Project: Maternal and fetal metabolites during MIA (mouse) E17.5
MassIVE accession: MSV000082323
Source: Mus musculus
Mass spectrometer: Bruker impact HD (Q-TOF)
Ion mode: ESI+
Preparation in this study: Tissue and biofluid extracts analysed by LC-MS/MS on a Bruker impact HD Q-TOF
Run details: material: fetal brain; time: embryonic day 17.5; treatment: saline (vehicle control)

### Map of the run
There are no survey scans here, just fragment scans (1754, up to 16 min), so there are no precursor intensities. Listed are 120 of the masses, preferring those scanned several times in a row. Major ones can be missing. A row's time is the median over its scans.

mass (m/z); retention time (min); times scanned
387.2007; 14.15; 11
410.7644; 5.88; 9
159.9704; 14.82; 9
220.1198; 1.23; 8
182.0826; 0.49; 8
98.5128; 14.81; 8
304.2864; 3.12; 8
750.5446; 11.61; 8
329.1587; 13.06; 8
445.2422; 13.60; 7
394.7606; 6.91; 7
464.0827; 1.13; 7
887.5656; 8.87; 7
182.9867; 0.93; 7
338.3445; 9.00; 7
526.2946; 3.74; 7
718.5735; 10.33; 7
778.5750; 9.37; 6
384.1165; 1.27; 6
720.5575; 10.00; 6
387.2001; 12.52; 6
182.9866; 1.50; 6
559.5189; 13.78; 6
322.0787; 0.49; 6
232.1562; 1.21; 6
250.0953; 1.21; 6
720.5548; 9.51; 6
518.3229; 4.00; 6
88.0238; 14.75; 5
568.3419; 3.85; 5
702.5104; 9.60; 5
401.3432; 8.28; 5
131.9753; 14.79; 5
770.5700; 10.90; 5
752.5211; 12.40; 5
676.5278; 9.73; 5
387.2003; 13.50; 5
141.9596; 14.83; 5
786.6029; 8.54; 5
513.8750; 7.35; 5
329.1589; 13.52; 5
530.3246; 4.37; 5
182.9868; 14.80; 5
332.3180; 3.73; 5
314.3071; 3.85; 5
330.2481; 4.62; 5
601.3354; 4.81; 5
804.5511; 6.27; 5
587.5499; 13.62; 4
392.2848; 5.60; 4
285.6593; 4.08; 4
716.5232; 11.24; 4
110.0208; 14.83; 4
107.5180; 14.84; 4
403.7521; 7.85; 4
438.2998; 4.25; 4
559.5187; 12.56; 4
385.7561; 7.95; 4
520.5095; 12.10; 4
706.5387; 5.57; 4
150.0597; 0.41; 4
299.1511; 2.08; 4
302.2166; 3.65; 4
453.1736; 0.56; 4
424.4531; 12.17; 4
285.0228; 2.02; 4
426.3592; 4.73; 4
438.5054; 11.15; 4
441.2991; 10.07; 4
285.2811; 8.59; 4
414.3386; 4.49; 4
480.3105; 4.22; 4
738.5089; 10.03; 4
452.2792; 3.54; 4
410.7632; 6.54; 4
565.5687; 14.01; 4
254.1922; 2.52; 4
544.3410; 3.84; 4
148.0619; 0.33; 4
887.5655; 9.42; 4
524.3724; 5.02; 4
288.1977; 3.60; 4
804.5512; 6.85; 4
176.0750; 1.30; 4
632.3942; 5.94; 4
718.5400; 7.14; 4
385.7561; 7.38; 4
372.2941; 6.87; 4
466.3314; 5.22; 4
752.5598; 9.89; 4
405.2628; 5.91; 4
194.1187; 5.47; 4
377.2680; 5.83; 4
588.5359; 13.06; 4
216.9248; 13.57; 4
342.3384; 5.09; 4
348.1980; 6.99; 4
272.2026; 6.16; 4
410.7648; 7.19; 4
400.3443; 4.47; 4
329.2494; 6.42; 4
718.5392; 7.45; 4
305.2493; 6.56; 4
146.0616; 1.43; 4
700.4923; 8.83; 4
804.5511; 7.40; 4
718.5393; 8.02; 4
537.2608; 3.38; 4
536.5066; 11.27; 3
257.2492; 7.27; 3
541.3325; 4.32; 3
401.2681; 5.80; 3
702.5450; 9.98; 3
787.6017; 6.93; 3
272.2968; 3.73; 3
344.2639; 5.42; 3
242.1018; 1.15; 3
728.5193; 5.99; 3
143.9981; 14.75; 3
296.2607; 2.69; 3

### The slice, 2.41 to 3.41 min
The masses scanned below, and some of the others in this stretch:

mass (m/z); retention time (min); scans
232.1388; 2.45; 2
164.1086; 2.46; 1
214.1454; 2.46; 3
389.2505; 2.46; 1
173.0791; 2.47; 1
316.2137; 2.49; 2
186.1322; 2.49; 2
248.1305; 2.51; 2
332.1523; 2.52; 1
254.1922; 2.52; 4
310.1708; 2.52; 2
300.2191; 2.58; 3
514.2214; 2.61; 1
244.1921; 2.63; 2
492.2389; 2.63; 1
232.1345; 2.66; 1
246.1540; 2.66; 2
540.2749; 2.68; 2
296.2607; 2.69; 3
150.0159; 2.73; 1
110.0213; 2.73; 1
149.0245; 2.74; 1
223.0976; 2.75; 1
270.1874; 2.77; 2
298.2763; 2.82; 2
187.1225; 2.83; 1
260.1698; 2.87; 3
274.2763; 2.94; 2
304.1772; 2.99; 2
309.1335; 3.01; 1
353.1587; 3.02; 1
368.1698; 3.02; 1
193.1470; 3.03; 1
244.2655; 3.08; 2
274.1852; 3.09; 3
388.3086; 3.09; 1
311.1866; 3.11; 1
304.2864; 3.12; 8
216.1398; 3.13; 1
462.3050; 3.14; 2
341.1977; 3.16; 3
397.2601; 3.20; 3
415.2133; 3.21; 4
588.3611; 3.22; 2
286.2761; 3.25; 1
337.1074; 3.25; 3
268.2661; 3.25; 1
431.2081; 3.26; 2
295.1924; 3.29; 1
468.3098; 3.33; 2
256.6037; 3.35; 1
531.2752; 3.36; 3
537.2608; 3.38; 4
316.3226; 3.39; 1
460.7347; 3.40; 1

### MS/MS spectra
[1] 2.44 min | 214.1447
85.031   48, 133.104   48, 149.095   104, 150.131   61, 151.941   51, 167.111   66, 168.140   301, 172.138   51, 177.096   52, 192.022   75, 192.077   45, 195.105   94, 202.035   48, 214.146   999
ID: The ion is C11H20NO3+.

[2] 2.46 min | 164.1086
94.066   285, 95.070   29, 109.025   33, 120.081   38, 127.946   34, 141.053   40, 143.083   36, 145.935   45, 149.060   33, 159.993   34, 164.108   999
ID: C10H14NO+; most likely C10H13NO as [M+H]+. No structure assigned. This scan alone may not settle the call. Confidence 0.74.
Peaks:
164.108 C10H14NO+ (precursor)
120.081 C8H10N+ (C2H4O lost)
94.066 C6H8N+ (C4H6O lost)

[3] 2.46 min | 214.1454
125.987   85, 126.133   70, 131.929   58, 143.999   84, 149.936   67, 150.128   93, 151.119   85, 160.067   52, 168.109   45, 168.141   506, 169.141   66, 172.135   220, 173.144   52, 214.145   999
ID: C11H20NO3+; most likely C11H19NO3 as [M+H]+. No structure assigned. Confidence 0.76. Likely class: Carboxylic acids and derivatives.
Peaks:
214.145 C11H20NO3+ (precursor)
172.135 C9H18NO2+ (C2H2O lost)
168.141 C10H18NO+ (CH2O2 lost)
150.128 C10H16N+ (CH2O2 + H2O lost)

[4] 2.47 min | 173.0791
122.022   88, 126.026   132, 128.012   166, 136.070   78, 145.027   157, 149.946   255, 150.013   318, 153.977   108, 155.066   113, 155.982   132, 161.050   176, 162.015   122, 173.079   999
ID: Best ion formula, uncertain: C6H14NaO4+. The call may need more than this one scan. Some main peaks are unassigned, so the spectrum may be mixed.

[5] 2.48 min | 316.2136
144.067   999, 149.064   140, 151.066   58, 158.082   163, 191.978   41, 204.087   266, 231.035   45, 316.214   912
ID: C16H30NO5+; most likely C16H29NO5 as [M+H]+. No structure assigned. This scan alone may not settle the call. Confidence 0.74.
Peaks:
316.214 C16H30NO5+ (precursor)
204.087 C8H14NO5+ (C8H16 lost)
158.082 C7H12NO3+ (C9H18O2 lost)
144.067 C6H10NO3+ (C10H20O2 lost)

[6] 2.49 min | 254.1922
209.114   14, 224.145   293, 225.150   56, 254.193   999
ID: Best ion formula, uncertain: C18H24N+. This scan alone may not settle the call. Confidence 0.85.
Peaks:
254.193 C18H24N+ (precursor)
224.145 C16H18N+ (C2H6 lost)

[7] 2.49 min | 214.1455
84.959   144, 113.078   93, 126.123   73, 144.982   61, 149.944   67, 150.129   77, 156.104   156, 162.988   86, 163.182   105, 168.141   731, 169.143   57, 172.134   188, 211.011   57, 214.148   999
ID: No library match. Formula: undetermined. Neutral losses: CH2O2 to 168.141, CH2O2 + H2O to 150.129. By mass alone: 156.104 C8H14NO2+, 150.129 C10H16N+.

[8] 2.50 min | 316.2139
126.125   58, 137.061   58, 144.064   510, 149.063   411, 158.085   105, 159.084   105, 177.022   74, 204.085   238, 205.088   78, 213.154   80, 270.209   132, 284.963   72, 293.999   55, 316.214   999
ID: Best ion formula, uncertain: C16H30NO5+. This scan alone may not settle the call.

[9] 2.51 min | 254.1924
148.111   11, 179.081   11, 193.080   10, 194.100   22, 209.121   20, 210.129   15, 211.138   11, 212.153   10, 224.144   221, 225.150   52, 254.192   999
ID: Best ion formula, uncertain: C18H24N+. This scan alone may not settle the call. Confidence 0.71.
Peaks:
254.192 C18H24N+ (precursor)
224.144 C16H18N+ (C2H6 lost)
210.129 C15H16N+ (C3H8 lost)

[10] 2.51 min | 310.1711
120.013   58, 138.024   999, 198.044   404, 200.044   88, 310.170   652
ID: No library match. Ranked ion formulas (unconfirmed): C13H28NO5S+ 0.12.

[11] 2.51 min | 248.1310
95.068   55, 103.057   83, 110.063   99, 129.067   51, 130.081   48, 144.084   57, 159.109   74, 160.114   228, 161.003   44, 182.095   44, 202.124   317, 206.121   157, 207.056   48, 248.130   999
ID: Best ion formula, uncertain: C14H18NO3+. This scan alone may not settle the call.

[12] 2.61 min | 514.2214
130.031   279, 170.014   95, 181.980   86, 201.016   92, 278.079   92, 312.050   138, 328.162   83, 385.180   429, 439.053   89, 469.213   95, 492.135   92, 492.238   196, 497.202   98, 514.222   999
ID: C21H37N3NaO8S+; most likely C21H37N3O8S as [M+Na]+. No structure assigned. Another ion of the same compound would help confirm this. Confidence 0.86.
Peaks:
514.222 C21H37N3NaO8S+ (precursor)
385.180 C16H30N2NaO5S+ (C5H7NO3 lost)
328.162 C16H26NO4S+ (C5H11N2NaO4 lost)

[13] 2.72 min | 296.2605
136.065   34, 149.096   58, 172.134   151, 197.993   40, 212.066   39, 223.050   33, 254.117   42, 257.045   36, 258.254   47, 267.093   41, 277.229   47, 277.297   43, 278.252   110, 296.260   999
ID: Best ion formula, uncertain: C18H34NO2+.

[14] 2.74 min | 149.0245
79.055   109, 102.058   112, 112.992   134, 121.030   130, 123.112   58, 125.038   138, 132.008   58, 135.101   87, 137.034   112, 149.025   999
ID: Best ion formula, uncertain: C8H5O3+. Possibly formed in the source.

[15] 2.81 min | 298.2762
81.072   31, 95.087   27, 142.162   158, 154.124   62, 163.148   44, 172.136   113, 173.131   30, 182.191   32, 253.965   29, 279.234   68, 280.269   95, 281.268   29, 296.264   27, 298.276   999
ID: Best ion formula, uncertain: C18H36NO2+.

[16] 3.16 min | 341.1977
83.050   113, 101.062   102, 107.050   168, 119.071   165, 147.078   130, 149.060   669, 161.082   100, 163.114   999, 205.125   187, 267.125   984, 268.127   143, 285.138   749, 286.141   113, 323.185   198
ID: C18H29O6+; most likely C18H28O6 as [M+H]+. No structure assigned. Confidence 0.98.
Peaks:
323.185 C18H27O5+ (H2O lost)
267.125 C14H19O5+ (C4H10O lost)
205.125 C13H17O2+ (C5H12O4 lost)
163.114 C11H15O+ (C7H14O5 lost)
161.082 C7H13O4+ (C11H16O2 lost)
149.060 C9H9O2+ (C9H20O4 lost)
119.071 C5H11O3+
107.050 C7H7O+
83.050 C5H7O+
Structure candidates for C18H28O6 [M+H]+, most likely first:
CC(C)(C)c1cc(CCC(=O)OCC(CO)(CO)CO)ccc1O (in silico) 21%
something else 79%

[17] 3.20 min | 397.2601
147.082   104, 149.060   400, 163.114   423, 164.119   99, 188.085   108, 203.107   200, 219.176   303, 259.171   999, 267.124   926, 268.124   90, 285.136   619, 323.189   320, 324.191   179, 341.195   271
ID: The ion is C22H37O6+. Confidence 1.00.
Peaks:
341.195 C18H29O6+ (C4H8 lost)
323.189 C18H27O5+ (C4H10O lost)
285.136 C14H21O6+ (C8H16 lost)
267.124 C14H19O5+ (C8H18O lost)
219.176 C15H23O+ (C7H14O5 lost)
203.107 C13H15O2+
163.114 C11H15O+
149.060 C9H9O2+
147.082 C10H11O+

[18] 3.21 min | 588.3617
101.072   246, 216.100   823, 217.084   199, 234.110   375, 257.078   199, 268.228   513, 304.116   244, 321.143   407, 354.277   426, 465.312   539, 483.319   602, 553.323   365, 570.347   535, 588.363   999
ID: C27H50N5O9+; most likely C27H49N5O9 as [M+H]+. No structure assigned. Confidence 0.78.
Peaks:
588.363 C27H50N5O9+ (precursor)
553.323 C27H45N4O8+ (H2O + NH3 lost)
483.319 C24H43N4O6+ (C3H7NO3 lost)
354.277 C19H36N3O3+
268.228 C16H30NO2+
257.078 C10H13N2O6+
234.110 C8H16N3O5+
217.084 C8H13N2O5+
216.100 C8H14N3O4+
101.072 C4H9N2O+
Structure candidates for C27H49N5O9 [M+H]+, most likely first:
CCCCCCCCCCCCCC(=O)NCC(=O)NC(CO)C(=O)NC(CCC(N)=O)C(=O)NC(CO)C(=O)O (in silico) 10%
something else 90%

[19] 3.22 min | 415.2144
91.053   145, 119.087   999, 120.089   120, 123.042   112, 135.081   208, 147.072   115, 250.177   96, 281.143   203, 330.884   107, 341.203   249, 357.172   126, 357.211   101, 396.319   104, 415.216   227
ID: Best ion formula, uncertain: C24H31O6+. Confidence 0.53.
Peaks:
415.216 C24H31O6+ (precursor)
357.211 C22H29O4+ (C2H2O2 lost)
357.172 C21H25O5+ (C3H6O lost)
135.081 C9H11O+
119.087 C9H11+

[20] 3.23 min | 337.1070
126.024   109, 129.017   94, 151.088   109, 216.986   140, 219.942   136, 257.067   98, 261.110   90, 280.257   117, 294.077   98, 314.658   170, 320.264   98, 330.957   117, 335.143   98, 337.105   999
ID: The ion is C18H18NaO5+. Another ion of the same compound would help confirm this.

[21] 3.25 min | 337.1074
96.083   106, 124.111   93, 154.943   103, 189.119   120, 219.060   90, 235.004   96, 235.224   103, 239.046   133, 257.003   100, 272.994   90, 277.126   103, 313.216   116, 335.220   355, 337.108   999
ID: Best ion formula, uncertain: C18H18NaO5+. Another ion of the same compound would help confirm this.

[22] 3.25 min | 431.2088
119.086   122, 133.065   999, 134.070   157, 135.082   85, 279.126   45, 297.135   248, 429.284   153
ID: Best ion formula, uncertain: C24H31O7+. This scan alone may not settle the call. Confidence 0.82.
Peaks:
297.135 C15H21O6+ (C9H10O lost)
279.126 C15H19O5+ (C9H12O2 lost)
135.082 C9H11O+
133.065 C9H9O+
119.086 C9H11+

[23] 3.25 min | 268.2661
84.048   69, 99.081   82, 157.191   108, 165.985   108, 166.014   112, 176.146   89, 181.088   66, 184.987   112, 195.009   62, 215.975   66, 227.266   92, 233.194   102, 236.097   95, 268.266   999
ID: Best ion formula, uncertain: C17H34NO+. Another ion of the same compound would help confirm this.

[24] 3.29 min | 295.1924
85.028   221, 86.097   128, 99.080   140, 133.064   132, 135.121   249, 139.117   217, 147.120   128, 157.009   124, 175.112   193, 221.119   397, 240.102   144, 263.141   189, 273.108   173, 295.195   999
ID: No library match. Formula: undetermined. By mass alone: 86.097 C5H12N+.

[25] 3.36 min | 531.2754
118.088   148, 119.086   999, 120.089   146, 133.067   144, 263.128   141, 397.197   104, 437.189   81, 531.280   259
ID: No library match. Formula: undetermined. By mass alone: 119.086 C9H11+, 118.088 C5H12NO2+.

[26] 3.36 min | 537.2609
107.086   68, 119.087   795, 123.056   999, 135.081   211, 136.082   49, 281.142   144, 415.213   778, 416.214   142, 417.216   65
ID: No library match. Formula: undetermined. By mass alone: 119.087 C9H11+, 107.086 C8H11+.

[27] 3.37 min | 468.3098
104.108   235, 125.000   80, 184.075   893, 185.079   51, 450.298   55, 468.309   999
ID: Level 3: LPC 14:0 | C22H46NO7P | [M+H]+.
Peaks:
468.309 C22H47NO7P+ (precursor)
450.298 C22H45NO6P+ (H2O lost)
184.075 C5H15NO4P+
125.000 C2H6O4P+
104.108 C5H14NO+

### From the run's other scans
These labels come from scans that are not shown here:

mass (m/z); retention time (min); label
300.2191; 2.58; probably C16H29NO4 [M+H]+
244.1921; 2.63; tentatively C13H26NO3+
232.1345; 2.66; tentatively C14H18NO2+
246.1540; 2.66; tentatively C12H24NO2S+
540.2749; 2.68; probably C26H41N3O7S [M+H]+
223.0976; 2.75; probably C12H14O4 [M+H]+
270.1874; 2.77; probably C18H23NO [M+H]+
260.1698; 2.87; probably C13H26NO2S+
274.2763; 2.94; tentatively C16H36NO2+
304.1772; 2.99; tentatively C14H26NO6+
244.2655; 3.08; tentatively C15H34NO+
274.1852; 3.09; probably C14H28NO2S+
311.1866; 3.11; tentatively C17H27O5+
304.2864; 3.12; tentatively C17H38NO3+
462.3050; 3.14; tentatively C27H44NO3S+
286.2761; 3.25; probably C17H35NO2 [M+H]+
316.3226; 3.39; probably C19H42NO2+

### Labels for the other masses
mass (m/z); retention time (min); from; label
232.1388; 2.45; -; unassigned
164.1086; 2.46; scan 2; probably C10H13NO [M+H]+
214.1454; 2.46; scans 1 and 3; probably C11H19NO3 [M+H]+
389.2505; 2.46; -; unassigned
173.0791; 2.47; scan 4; tentatively C6H14NaO4+ (the spectrum may be mixed)
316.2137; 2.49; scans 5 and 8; probably C16H29NO5 [M+H]+
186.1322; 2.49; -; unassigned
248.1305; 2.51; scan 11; tentatively C14H18NO3+
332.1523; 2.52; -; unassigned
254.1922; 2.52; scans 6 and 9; tentatively C18H24N+
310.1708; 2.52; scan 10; unassigned
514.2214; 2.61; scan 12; probably C21H37N3O8S [M+Na]+
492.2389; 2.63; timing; probably [M+H]+ of the molecule that gives 514.2214 (C21H37N3O8S)
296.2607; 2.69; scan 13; tentatively C18H34NO2+
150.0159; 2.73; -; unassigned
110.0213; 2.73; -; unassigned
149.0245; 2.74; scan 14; tentatively C8H5O3+
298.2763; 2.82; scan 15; tentatively C18H36NO2+
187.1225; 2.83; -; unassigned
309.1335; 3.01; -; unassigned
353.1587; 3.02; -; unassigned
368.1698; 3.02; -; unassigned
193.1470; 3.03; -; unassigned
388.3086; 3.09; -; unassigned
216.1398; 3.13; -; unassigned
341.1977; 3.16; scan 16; probably C18H28O6 [M+H]+
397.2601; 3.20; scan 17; C22H37O6+
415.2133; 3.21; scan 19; tentatively C24H31O6+
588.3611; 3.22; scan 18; probably C27H49N5O9 [M+H]+
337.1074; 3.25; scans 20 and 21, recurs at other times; probably C18H18NaO5+ (perhaps background, or a peak's tail)
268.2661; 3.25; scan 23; tentatively C17H34NO+
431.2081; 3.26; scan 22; tentatively C24H31O7+
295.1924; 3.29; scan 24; unassigned
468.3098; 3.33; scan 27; LPC 14:0, C22H46NO7P [M+H]+
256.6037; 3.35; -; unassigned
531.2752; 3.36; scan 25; unassigned
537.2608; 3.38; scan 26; unassigned
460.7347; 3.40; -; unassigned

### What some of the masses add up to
- At 2.61 min, 2 masses probably come from one molecule, C21H37N3O8S: 514.2214 [M+Na]+ and 492.2389 [M+H]+.